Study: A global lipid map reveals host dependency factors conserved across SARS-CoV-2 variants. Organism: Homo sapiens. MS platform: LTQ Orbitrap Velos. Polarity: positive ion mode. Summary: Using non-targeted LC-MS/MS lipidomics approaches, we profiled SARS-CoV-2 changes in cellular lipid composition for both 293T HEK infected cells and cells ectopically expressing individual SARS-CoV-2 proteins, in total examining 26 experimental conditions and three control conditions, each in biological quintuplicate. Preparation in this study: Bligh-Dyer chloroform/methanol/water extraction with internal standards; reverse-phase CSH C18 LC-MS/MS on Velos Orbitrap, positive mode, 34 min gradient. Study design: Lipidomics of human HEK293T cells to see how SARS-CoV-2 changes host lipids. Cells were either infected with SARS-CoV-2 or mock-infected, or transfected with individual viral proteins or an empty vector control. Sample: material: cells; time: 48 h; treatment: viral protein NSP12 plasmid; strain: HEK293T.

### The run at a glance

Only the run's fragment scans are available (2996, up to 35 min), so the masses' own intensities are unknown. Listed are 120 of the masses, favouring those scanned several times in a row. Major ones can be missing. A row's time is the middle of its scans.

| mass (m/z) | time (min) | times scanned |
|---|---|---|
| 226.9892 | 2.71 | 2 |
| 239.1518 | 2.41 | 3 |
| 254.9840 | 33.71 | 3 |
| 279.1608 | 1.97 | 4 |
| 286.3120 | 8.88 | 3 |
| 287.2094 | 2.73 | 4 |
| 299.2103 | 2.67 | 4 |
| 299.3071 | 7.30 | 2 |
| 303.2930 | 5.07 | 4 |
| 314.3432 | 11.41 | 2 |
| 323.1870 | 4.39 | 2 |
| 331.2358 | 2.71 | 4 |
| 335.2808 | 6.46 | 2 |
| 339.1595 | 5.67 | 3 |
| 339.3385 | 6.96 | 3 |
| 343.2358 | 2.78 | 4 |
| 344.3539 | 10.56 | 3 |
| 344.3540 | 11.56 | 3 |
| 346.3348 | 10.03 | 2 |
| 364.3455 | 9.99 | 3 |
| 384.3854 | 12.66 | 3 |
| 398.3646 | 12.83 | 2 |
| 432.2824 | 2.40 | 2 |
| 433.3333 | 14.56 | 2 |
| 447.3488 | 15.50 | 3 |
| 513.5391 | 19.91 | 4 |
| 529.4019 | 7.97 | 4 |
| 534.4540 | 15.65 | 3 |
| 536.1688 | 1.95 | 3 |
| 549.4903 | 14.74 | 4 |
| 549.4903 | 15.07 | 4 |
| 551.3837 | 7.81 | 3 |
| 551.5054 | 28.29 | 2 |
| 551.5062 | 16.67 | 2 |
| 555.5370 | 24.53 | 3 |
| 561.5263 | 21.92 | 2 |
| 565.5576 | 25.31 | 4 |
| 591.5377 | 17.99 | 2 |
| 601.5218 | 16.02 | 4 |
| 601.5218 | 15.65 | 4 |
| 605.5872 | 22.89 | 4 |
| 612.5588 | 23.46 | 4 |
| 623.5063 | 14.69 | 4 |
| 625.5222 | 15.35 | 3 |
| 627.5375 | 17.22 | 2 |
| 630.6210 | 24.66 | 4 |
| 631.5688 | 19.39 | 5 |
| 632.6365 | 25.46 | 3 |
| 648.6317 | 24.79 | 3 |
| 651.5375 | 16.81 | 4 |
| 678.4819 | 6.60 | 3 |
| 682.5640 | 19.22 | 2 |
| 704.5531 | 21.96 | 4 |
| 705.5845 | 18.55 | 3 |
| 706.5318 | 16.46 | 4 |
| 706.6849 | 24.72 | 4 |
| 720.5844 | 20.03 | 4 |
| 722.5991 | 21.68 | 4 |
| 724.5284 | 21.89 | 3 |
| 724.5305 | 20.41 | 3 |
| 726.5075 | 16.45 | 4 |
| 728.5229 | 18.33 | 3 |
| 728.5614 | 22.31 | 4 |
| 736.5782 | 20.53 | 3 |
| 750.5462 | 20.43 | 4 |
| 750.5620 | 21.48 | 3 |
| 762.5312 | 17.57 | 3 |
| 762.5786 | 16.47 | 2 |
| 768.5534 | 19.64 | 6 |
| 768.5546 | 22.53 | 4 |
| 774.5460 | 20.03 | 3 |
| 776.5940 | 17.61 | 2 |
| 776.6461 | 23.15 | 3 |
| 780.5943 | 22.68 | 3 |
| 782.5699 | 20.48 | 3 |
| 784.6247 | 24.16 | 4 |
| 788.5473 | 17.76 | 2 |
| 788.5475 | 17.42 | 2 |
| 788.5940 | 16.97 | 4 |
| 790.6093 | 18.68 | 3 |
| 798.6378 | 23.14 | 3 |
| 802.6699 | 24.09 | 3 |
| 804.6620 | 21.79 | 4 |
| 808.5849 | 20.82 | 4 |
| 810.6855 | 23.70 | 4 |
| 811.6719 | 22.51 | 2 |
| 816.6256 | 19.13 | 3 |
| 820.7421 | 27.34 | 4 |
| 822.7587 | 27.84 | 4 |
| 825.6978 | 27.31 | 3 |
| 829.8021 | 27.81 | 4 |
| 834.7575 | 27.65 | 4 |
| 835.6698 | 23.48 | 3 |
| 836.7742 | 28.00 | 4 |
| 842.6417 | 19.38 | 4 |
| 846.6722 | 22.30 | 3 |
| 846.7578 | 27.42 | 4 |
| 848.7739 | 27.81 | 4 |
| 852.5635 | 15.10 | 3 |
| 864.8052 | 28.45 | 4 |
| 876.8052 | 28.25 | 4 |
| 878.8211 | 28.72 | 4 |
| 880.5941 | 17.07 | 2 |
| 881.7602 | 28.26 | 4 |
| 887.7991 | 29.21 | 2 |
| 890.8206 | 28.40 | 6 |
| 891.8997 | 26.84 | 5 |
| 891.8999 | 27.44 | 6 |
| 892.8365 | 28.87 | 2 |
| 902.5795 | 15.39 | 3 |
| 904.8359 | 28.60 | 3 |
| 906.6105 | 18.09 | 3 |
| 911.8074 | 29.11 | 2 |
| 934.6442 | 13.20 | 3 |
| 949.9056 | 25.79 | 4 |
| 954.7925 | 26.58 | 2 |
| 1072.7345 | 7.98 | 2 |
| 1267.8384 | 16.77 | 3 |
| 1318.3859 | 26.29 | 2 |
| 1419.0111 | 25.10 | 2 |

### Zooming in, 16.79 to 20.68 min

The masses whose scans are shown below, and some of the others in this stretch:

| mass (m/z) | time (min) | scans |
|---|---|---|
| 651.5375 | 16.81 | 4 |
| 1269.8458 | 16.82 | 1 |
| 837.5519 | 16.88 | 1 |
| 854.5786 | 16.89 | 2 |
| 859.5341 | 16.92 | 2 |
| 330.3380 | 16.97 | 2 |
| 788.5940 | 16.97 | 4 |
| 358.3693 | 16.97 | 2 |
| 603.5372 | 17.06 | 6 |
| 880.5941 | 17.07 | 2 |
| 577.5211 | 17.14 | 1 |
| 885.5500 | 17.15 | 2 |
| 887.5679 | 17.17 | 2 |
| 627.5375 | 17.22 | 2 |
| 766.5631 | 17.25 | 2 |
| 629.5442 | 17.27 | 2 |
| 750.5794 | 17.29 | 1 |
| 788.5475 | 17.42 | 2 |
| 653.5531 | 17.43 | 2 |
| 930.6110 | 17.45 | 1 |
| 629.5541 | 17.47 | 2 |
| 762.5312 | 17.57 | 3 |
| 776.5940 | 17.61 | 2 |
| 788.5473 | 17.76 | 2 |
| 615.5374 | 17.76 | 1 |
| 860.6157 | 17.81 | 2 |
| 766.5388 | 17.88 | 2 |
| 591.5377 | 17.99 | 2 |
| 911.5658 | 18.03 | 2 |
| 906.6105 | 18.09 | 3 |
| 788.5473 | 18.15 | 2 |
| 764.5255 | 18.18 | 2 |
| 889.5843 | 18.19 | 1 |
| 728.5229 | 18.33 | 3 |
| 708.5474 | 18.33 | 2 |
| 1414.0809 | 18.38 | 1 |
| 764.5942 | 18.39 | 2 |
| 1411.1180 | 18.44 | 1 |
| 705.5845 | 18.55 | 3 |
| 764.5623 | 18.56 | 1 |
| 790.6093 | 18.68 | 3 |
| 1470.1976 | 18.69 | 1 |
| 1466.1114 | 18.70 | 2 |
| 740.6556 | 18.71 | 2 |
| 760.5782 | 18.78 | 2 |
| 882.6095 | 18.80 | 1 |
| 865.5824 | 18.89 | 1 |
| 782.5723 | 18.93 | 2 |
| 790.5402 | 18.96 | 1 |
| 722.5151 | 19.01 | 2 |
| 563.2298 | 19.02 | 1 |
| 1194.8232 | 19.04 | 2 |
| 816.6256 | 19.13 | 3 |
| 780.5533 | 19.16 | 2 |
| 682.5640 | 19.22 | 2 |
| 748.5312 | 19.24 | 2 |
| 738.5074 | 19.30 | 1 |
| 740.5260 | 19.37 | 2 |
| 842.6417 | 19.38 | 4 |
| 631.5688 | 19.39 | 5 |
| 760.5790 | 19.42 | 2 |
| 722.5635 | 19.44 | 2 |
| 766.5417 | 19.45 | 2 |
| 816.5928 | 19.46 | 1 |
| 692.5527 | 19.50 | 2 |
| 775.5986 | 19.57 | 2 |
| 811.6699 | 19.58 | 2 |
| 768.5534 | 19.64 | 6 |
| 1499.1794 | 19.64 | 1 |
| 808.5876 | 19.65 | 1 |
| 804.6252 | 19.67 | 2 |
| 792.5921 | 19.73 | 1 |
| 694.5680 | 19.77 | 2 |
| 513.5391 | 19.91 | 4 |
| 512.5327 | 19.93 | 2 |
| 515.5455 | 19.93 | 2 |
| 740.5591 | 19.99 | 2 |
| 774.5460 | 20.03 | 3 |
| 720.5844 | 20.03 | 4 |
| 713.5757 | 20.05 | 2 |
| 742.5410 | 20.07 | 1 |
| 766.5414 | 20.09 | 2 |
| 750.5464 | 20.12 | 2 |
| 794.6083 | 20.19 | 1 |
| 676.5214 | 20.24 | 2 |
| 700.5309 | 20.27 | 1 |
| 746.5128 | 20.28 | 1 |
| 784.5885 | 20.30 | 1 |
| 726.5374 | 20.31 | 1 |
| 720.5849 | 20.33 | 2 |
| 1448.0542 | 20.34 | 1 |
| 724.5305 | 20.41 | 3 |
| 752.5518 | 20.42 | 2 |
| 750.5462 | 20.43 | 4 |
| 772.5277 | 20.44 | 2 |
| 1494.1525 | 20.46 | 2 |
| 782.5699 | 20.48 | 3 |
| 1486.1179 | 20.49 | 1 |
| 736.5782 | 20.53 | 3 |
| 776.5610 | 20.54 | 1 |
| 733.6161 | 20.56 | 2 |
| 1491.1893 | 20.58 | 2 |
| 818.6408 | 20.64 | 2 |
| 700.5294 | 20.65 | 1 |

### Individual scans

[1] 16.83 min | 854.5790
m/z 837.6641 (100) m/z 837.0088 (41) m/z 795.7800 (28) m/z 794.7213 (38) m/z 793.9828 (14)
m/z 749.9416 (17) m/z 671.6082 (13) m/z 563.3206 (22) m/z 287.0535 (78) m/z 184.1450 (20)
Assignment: Tentative composition C43H85NO13P+.

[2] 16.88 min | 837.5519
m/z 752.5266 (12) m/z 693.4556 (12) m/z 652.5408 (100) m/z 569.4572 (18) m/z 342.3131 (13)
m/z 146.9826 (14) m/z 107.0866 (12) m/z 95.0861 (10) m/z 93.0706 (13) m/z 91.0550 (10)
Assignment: Tentative composition C46H79NO10P+. What was isolated is the M+1 isotope of that ion.

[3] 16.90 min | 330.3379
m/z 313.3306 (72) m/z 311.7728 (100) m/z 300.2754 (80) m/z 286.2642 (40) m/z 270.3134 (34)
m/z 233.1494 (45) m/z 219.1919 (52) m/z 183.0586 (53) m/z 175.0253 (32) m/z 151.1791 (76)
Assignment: Tentative composition C20H44NO2+. Some main peaks are unassigned, so the spectrum may be mixed.

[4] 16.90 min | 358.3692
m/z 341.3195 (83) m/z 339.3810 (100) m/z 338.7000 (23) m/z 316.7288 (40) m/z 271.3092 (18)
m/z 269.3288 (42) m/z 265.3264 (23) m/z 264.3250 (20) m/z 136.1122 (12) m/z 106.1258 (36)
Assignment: Tentative composition C22H48NO2+. A better scan would help confirm this.

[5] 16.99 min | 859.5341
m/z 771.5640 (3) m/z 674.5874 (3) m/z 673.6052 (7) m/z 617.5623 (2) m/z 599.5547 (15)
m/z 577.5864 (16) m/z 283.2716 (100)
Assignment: Tentative composition C43H81NaO13P+. A better scan would help confirm this. Some main peaks are unassigned, so the spectrum may be mixed.

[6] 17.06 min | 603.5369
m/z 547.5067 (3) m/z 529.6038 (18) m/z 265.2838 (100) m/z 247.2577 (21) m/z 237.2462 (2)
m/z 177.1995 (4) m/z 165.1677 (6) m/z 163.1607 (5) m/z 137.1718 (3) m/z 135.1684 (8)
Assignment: Tentative composition C39H71O4+. Some main peaks are unassigned, so the spectrum may be mixed.

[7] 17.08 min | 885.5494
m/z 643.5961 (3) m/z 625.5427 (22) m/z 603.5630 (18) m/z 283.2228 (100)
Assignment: Tentative composition C45H83NaO13P+. A better scan would help confirm this.

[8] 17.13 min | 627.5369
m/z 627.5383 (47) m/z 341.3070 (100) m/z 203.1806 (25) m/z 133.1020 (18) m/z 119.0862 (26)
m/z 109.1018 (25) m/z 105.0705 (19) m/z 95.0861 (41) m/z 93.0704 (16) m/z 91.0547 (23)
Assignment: Tentative composition C41H71O4+.
Peak formulas, by exact mass: 627.5383: precursor; 341.3070: C21H41O3+; 203.1806: C15H23+; 133.1020: C10H13+; 119.0862: C9H11+; 109.1018: C8H13+; 105.0705: C8H9+; 95.0861: C7H11+; 93.0704: C7H9+; 91.0547: C7H7+

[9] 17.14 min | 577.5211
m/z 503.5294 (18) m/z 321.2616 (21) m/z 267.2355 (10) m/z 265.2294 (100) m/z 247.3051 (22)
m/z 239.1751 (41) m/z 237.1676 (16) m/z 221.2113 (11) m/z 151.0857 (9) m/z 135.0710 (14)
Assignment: Tentative composition C37H69O4+. A better scan would help confirm this. Some main peaks are unassigned, so the spectrum may be mixed.

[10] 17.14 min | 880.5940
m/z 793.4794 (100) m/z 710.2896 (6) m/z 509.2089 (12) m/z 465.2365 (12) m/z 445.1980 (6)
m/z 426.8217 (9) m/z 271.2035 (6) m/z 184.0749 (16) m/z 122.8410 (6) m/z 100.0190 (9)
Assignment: Tentative composition C45H87NO13P+. A better scan would help confirm this.

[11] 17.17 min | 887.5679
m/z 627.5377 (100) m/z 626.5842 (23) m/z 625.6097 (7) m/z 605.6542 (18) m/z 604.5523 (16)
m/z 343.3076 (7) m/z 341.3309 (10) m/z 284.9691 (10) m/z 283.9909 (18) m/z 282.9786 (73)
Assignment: Tentative composition C47H84O13P+. A better scan would help confirm this.

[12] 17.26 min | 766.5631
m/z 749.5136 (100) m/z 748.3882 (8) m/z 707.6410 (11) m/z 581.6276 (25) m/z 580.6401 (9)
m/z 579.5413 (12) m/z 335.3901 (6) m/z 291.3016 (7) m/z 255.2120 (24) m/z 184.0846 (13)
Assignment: Tentative composition C40H81NO10P+.

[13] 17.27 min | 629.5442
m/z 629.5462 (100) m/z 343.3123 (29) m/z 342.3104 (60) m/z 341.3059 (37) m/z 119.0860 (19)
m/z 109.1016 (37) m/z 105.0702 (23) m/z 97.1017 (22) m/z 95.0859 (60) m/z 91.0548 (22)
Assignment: By mass alone: 119.0860 C9H11+, 109.1016 C8H13+, 105.0702 C8H9+, 97.1017 C7H13+, 95.0859 C7H11+, 91.0548 C7H7+.

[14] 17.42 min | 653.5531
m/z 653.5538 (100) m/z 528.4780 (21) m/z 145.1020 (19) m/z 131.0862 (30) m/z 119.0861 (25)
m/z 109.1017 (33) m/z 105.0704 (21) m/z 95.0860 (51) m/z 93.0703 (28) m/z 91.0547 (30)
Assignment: Ion formula C43H73O4+; adduct and structure open.
Peak formulas, by exact mass: 653.5538: precursor; 145.1020: C11H13+; 131.0862: C10H11+; 119.0861: C9H11+; 109.1017: C8H13+; 105.0704: C8H9+; 95.0860: C7H11+; 93.0703: C7H9+; 91.0547: C7H7+

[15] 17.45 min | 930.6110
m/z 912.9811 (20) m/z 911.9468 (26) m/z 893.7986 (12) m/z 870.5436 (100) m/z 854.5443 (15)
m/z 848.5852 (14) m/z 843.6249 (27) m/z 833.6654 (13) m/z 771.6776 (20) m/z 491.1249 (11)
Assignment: Tentative composition C49H89NO13P+. A better scan would help confirm this.

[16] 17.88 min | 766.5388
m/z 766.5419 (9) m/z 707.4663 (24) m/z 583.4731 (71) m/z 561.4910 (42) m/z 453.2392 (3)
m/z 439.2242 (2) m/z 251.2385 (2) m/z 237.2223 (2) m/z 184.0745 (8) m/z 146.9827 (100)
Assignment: Ion C41H78NNaO8P+, likely [M+Na]+ of C41H78NO8P; structure open.
Peak formulas, by exact mass: 766.5419: precursor; 707.4663: C38H69NaO8P+ (C3H9N lost); 561.4910: C36H65O4+; 146.9827: C2H5NaO4P+

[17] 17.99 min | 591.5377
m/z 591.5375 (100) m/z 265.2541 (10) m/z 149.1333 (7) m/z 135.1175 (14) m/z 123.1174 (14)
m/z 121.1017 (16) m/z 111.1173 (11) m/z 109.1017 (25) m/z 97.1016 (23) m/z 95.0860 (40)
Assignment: Ion formula C38H71O4+; adduct and structure open.
Peak formulas, by exact mass: 591.5375: precursor; 265.2541: C18H33O+; 149.1333: C11H17+; 135.1175: C10H15+; 123.1174: C9H15+; 121.1017: C9H13+; 111.1173: C8H15+; 109.1017: C8H13+; 97.1016: C7H13+; 95.0860: C7H11+

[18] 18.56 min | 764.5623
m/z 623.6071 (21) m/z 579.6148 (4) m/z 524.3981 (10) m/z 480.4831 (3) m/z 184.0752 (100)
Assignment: [M+H]+ of PC O-36:6, C44H78NO7P (rule-based lipid annotation).
Peak formulas, by exact mass: 184.0752: C5H15NO4P+

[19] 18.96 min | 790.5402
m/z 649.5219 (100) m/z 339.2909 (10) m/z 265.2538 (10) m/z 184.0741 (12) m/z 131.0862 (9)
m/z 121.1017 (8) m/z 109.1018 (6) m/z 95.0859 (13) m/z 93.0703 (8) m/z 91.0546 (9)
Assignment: Ion formula C45H77NO8P+; adduct and structure open.
Peak formulas, by exact mass: 649.5219: C43H69O4+ (C2H8NO4P lost); 339.2909: C21H39O3+; 265.2538: C18H33O+; 184.0741: C5H15NO4P+; 131.0862: C10H11+; 121.1017: C9H13+; 109.1018: C8H13+; 95.0859: C7H11+; 93.0703: C7H9+; 91.0546: C7H7+

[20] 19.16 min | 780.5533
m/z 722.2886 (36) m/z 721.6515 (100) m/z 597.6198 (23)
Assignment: Ion formula C42H80NNaO8P+; adduct and structure open. A better scan would help confirm this. Some main peaks are unassigned, so the spectrum may be mixed.

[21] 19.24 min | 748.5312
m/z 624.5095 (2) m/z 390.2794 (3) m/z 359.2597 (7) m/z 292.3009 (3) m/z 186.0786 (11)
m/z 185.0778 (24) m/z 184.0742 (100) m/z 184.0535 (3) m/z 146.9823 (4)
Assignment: Ion formula C43H75NO7P+; adduct and structure open.
Peak formulas, by exact mass: 359.2597: C23H35O3+; 184.0742: C5H15NO4P+

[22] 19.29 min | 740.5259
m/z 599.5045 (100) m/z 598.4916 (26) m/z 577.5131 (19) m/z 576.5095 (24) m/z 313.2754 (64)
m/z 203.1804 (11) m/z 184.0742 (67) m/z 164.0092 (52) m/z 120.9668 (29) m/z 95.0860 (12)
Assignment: Ion formula C41H75NO8P+; adduct and structure open.
Peak formulas, by exact mass: 599.5045: C39H67O4+ (C2H8NO4P lost); 313.2754: C19H37O3+; 203.1804: C15H23+; 184.0742: C5H15NO4P+; 95.0860: C7H11+

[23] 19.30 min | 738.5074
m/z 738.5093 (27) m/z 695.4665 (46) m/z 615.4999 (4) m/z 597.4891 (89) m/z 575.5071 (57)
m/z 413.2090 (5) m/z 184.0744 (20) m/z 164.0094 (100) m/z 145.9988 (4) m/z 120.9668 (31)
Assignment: Ion formula C39H74NNaO8P+; adduct and structure open.
Peak formulas, by exact mass: 738.5093: precursor; 695.4665: C37H69NaO8P+ (C2H5N lost); 575.5071: C37H67O4+ (C2H7NNaO4P lost); 413.2090: C19H35NaO6P+; 164.0094: C2H8NNaO4P+; 145.9988: C2H6NNaO3P+

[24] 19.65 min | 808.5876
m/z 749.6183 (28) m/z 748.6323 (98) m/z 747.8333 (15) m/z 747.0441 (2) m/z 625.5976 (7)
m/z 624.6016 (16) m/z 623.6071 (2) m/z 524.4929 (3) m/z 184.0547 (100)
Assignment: Tentative composition C46H83NO8P+. A better scan would help confirm this. Some main peaks are unassigned, so the spectrum may be mixed.

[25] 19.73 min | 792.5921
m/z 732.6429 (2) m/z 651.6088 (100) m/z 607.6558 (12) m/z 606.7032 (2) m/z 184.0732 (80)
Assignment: ether phosphatidylcholine; PC O-38:6; C46H82NO7P; [M+H]+. Only the total of carbons and double bonds is known.
Peak formulas, by exact mass: 651.6088: C45H79O2+ (CH4NO5P lost); 184.0732: C5H15NO4P+

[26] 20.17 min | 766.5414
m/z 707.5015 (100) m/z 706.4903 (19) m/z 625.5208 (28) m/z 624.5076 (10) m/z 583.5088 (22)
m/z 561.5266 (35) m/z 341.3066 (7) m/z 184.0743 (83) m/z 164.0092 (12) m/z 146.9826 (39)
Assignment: Ion formula C43H77NO8P+; adduct and structure open.

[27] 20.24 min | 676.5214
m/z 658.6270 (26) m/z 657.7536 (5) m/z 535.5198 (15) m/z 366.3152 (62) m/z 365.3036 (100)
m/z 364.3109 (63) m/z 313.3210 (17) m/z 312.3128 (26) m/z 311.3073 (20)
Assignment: Tentative composition C37H73NO7P+. What was isolated is the M+2 isotope of that ion.

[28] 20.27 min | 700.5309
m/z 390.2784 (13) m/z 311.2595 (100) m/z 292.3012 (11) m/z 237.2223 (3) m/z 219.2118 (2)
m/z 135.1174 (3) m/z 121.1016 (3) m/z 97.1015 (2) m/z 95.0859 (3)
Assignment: Ion formula C39H75NO7P+; adduct and structure open.
Peak formulas, by exact mass: 390.2784: C20H41NO4P+; 311.2595: C19H35O3+; 292.3012: C20H38N+

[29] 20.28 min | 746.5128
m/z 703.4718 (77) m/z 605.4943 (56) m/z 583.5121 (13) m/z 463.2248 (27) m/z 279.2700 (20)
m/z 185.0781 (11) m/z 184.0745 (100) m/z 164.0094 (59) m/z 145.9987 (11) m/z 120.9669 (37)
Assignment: Tentative composition C41H74NNaO7P+.
Peak formulas, by exact mass: 703.4718: C39H69NaO7P+ (C2H5N lost); 583.5121: C39H67O3+ (C2H7NNaO4P lost); 463.2248: C23H37NaO6P+; 279.2700: C19H35O+; 164.0094: C2H8NNaO4P+; 145.9987: C2H6NNaO3P+

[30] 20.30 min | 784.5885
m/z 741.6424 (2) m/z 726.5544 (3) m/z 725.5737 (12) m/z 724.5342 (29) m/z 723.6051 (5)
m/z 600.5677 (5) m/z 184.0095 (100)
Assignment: Tentative composition C44H83NO8P+.

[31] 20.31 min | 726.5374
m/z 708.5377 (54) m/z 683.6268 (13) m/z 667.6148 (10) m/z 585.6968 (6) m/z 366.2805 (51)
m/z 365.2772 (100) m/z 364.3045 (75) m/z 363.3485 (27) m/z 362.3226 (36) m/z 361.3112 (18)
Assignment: Tentative composition C41H75NO7P+. What was isolated is the M+2 isotope of that ion.

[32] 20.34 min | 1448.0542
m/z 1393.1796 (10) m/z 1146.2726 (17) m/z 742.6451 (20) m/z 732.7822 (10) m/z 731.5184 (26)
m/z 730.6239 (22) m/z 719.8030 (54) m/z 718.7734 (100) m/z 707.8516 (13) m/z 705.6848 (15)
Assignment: Tentative composition C82H149N2O14P2+. Another ion of the same compound would help confirm this. Some main peaks are unassigned, so the spectrum may be mixed.

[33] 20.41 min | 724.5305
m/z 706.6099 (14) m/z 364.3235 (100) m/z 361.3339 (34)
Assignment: Tentatively the lipid PE 36:3 (C41H76NO8P, [M+H-H2O]+). A better scan would help confirm this.
Peak formulas, by exact mass: 364.3235: C23H42NO2+; 361.3339: C21H45O4+

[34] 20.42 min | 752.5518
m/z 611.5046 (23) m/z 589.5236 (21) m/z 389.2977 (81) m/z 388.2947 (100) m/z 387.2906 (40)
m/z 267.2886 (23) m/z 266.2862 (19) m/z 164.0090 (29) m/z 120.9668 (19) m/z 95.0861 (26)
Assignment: By mass alone: 95.0861 C7H11+.

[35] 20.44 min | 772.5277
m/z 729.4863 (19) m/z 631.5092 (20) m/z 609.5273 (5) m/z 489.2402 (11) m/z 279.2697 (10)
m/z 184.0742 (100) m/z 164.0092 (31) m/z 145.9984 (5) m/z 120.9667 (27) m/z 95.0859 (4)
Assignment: Tentative composition C43H76NNaO7P+.
Peak formulas, by exact mass: 729.4863: C41H71NaO7P+ (C2H5N lost); 609.5273: C41H69O3+ (C2H7NNaO4P lost); 489.2402: C25H39NaO6P+; 279.2697: C19H35O+; 164.0092: C2H8NNaO4P+; 145.9984: C2H6NNaO3P+; 95.0859: C7H11+

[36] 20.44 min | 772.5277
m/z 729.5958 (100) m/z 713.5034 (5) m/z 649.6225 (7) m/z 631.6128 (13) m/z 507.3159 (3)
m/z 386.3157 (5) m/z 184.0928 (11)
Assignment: Tentative composition C43H76NNaO7P+. A better scan would help confirm this. Some main peaks are unassigned, so the spectrum may be mixed.

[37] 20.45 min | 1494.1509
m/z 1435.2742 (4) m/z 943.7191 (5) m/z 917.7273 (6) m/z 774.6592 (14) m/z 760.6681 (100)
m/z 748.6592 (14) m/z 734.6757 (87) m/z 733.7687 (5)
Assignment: Tentative composition C80H164N2NaO16P2+. Another ion of the same compound would help confirm this. Some main peaks are unassigned, so the spectrum may be mixed.

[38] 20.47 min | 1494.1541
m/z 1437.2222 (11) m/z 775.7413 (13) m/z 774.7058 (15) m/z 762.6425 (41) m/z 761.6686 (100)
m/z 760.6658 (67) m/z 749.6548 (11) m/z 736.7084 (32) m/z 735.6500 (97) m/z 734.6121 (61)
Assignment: Tentative composition C80H164N2NaO16P2+. Another ion of the same compound would help confirm this. Some main peaks are unassigned, so the spectrum may be mixed.

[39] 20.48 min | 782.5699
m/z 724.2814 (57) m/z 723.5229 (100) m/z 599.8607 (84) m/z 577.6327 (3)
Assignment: Tentative composition C42H82NNaO8P+. Some main peaks are unassigned, so the spectrum may be mixed.

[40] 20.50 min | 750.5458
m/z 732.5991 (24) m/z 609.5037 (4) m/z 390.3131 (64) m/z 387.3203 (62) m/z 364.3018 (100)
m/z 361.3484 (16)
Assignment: Tentative composition C43H77NO7P+. A better scan would help confirm this.
Peak formulas, by exact mass: 364.3018: C26H38N+; 361.3484: C25H45O+

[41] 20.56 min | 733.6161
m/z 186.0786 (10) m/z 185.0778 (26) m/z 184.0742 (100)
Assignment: Tentative composition C41H84N2O6P+. What was isolated is the M+2 isotope of that ion.

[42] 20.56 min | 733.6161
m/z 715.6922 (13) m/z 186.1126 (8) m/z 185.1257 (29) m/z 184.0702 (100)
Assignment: Tentative composition C41H84N2O6P+. What was isolated is the M+2 isotope of that ion.

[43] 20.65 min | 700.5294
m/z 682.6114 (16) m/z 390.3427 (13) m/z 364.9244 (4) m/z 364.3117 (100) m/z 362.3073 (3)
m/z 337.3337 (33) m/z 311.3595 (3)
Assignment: Tentative composition C39H75NO7P+. A better scan would help confirm this.

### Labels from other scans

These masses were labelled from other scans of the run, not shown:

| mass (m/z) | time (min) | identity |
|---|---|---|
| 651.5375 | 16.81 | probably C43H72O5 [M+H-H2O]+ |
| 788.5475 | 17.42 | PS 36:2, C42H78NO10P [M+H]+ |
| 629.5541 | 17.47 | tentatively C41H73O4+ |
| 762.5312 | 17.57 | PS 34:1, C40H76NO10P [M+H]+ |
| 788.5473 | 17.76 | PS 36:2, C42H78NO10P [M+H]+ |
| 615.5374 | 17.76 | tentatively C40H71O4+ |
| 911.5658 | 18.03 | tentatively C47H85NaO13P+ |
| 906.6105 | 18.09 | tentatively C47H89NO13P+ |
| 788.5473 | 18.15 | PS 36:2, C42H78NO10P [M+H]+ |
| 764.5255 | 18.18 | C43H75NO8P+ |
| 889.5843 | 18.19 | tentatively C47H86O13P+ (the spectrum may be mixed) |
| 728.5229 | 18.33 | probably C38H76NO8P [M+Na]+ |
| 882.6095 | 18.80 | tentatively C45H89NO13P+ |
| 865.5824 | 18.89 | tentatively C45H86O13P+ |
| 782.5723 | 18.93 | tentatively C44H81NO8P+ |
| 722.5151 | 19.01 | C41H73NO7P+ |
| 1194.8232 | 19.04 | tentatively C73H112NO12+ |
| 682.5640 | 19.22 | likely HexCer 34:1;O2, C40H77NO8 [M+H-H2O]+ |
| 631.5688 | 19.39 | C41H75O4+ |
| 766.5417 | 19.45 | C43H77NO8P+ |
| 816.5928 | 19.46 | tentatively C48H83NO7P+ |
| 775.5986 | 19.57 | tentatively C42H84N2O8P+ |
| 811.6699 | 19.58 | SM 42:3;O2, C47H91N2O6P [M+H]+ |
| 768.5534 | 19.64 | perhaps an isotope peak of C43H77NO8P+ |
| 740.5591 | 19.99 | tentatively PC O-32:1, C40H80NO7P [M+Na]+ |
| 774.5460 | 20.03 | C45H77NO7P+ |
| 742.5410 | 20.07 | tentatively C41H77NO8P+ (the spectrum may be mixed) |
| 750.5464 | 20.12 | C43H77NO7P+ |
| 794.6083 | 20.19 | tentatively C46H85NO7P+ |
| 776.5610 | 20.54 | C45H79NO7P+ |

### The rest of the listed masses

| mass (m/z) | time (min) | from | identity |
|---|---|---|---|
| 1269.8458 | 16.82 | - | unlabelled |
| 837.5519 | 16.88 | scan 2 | perhaps an isotope peak of C46H79NO10P+ |
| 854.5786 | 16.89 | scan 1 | tentatively C43H85NO13P+ |
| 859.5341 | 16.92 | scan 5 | tentatively C43H81NaO13P+ (the spectrum may be mixed) |
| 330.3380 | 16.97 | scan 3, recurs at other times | tentatively C20H44NO2+ (the spectrum may be mixed) (perhaps background, or a peak's tail) |
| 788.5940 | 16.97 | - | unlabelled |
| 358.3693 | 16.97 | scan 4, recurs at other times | tentatively C22H48NO2+ (perhaps background, or a peak's tail) |
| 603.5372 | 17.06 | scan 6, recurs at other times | tentatively C39H71O4+ (the spectrum may be mixed) (perhaps background, or a peak's tail) |
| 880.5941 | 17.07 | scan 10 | tentatively C45H87NO13P+ |
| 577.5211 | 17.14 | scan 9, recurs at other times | tentatively C37H69O4+ (the spectrum may be mixed) (perhaps background, or a peak's tail) |
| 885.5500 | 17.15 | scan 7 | tentatively C45H83NaO13P+ |
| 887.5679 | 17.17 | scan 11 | tentatively C47H84O13P+ |
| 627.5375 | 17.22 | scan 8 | tentatively C41H71O4+ |
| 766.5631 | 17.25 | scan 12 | tentatively C40H81NO10P+ |
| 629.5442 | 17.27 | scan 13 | unlabelled |
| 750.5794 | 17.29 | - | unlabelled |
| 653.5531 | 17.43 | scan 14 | C43H73O4+ |
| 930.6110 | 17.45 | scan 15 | tentatively C49H89NO13P+ |
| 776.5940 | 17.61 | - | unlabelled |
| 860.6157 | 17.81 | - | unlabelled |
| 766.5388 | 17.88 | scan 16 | probably C41H78NO8P [M+Na]+ |
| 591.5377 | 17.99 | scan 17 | C38H71O4+ |
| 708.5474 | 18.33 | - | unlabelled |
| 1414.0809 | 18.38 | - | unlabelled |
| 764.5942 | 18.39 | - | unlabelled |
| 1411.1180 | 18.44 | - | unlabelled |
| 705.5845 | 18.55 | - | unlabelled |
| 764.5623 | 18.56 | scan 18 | PC O-36:6, C44H78NO7P [M+H]+ |
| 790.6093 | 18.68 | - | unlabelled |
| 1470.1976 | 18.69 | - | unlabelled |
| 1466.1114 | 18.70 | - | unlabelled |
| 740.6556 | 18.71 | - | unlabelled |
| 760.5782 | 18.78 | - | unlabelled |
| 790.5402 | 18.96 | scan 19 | C45H77NO8P+ |
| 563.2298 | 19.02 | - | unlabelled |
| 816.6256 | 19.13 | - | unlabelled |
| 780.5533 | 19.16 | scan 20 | probably C42H80NNaO8P+ (the spectrum may be mixed) |
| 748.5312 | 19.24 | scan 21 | C43H75NO7P+ |
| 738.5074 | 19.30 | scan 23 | C39H74NNaO8P+ |
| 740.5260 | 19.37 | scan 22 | C41H75NO8P+ |
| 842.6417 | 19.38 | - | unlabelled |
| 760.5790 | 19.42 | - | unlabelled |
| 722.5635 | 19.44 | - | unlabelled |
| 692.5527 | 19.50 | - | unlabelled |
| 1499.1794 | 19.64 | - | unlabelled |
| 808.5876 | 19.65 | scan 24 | tentatively C46H83NO8P+ (the spectrum may be mixed) |
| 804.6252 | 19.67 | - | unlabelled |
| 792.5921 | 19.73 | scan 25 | PC O-38:6, C46H82NO7P [M+H]+ |
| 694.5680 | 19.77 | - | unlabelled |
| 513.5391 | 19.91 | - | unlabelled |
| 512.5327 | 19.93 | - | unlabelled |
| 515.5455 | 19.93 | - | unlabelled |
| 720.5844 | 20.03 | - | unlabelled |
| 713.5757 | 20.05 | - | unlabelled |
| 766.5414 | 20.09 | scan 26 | probably C43H77NO8P+ |
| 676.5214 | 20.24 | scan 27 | perhaps an isotope peak of C37H73NO7P+ |
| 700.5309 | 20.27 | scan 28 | C39H75NO7P+ |
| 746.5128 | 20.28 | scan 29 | tentatively C41H74NNaO7P+ |
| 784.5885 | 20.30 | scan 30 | tentatively C44H83NO8P+ |
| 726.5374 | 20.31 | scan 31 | perhaps an isotope peak of C41H75NO7P+ |
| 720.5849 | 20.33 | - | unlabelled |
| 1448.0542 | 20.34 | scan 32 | tentatively C82H149N2O14P2+ (the spectrum may be mixed) |
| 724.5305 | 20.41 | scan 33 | tentatively PE 36:3, C41H76NO8P [M+H-H2O]+ |
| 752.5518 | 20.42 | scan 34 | unlabelled |
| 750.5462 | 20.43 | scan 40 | tentatively C43H77NO7P+ |
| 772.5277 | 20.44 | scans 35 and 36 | tentatively C43H76NNaO7P+ |
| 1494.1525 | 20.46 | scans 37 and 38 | tentatively C80H164N2NaO16P2+ (the spectrum may be mixed) |
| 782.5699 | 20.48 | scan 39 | tentatively C42H82NNaO8P+ (the spectrum may be mixed) |
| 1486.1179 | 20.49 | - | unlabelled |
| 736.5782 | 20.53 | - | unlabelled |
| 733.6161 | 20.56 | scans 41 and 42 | perhaps an isotope peak of C41H84N2O6P+ |
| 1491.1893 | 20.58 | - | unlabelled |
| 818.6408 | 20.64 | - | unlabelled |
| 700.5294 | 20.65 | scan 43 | tentatively C39H75NO7P+ |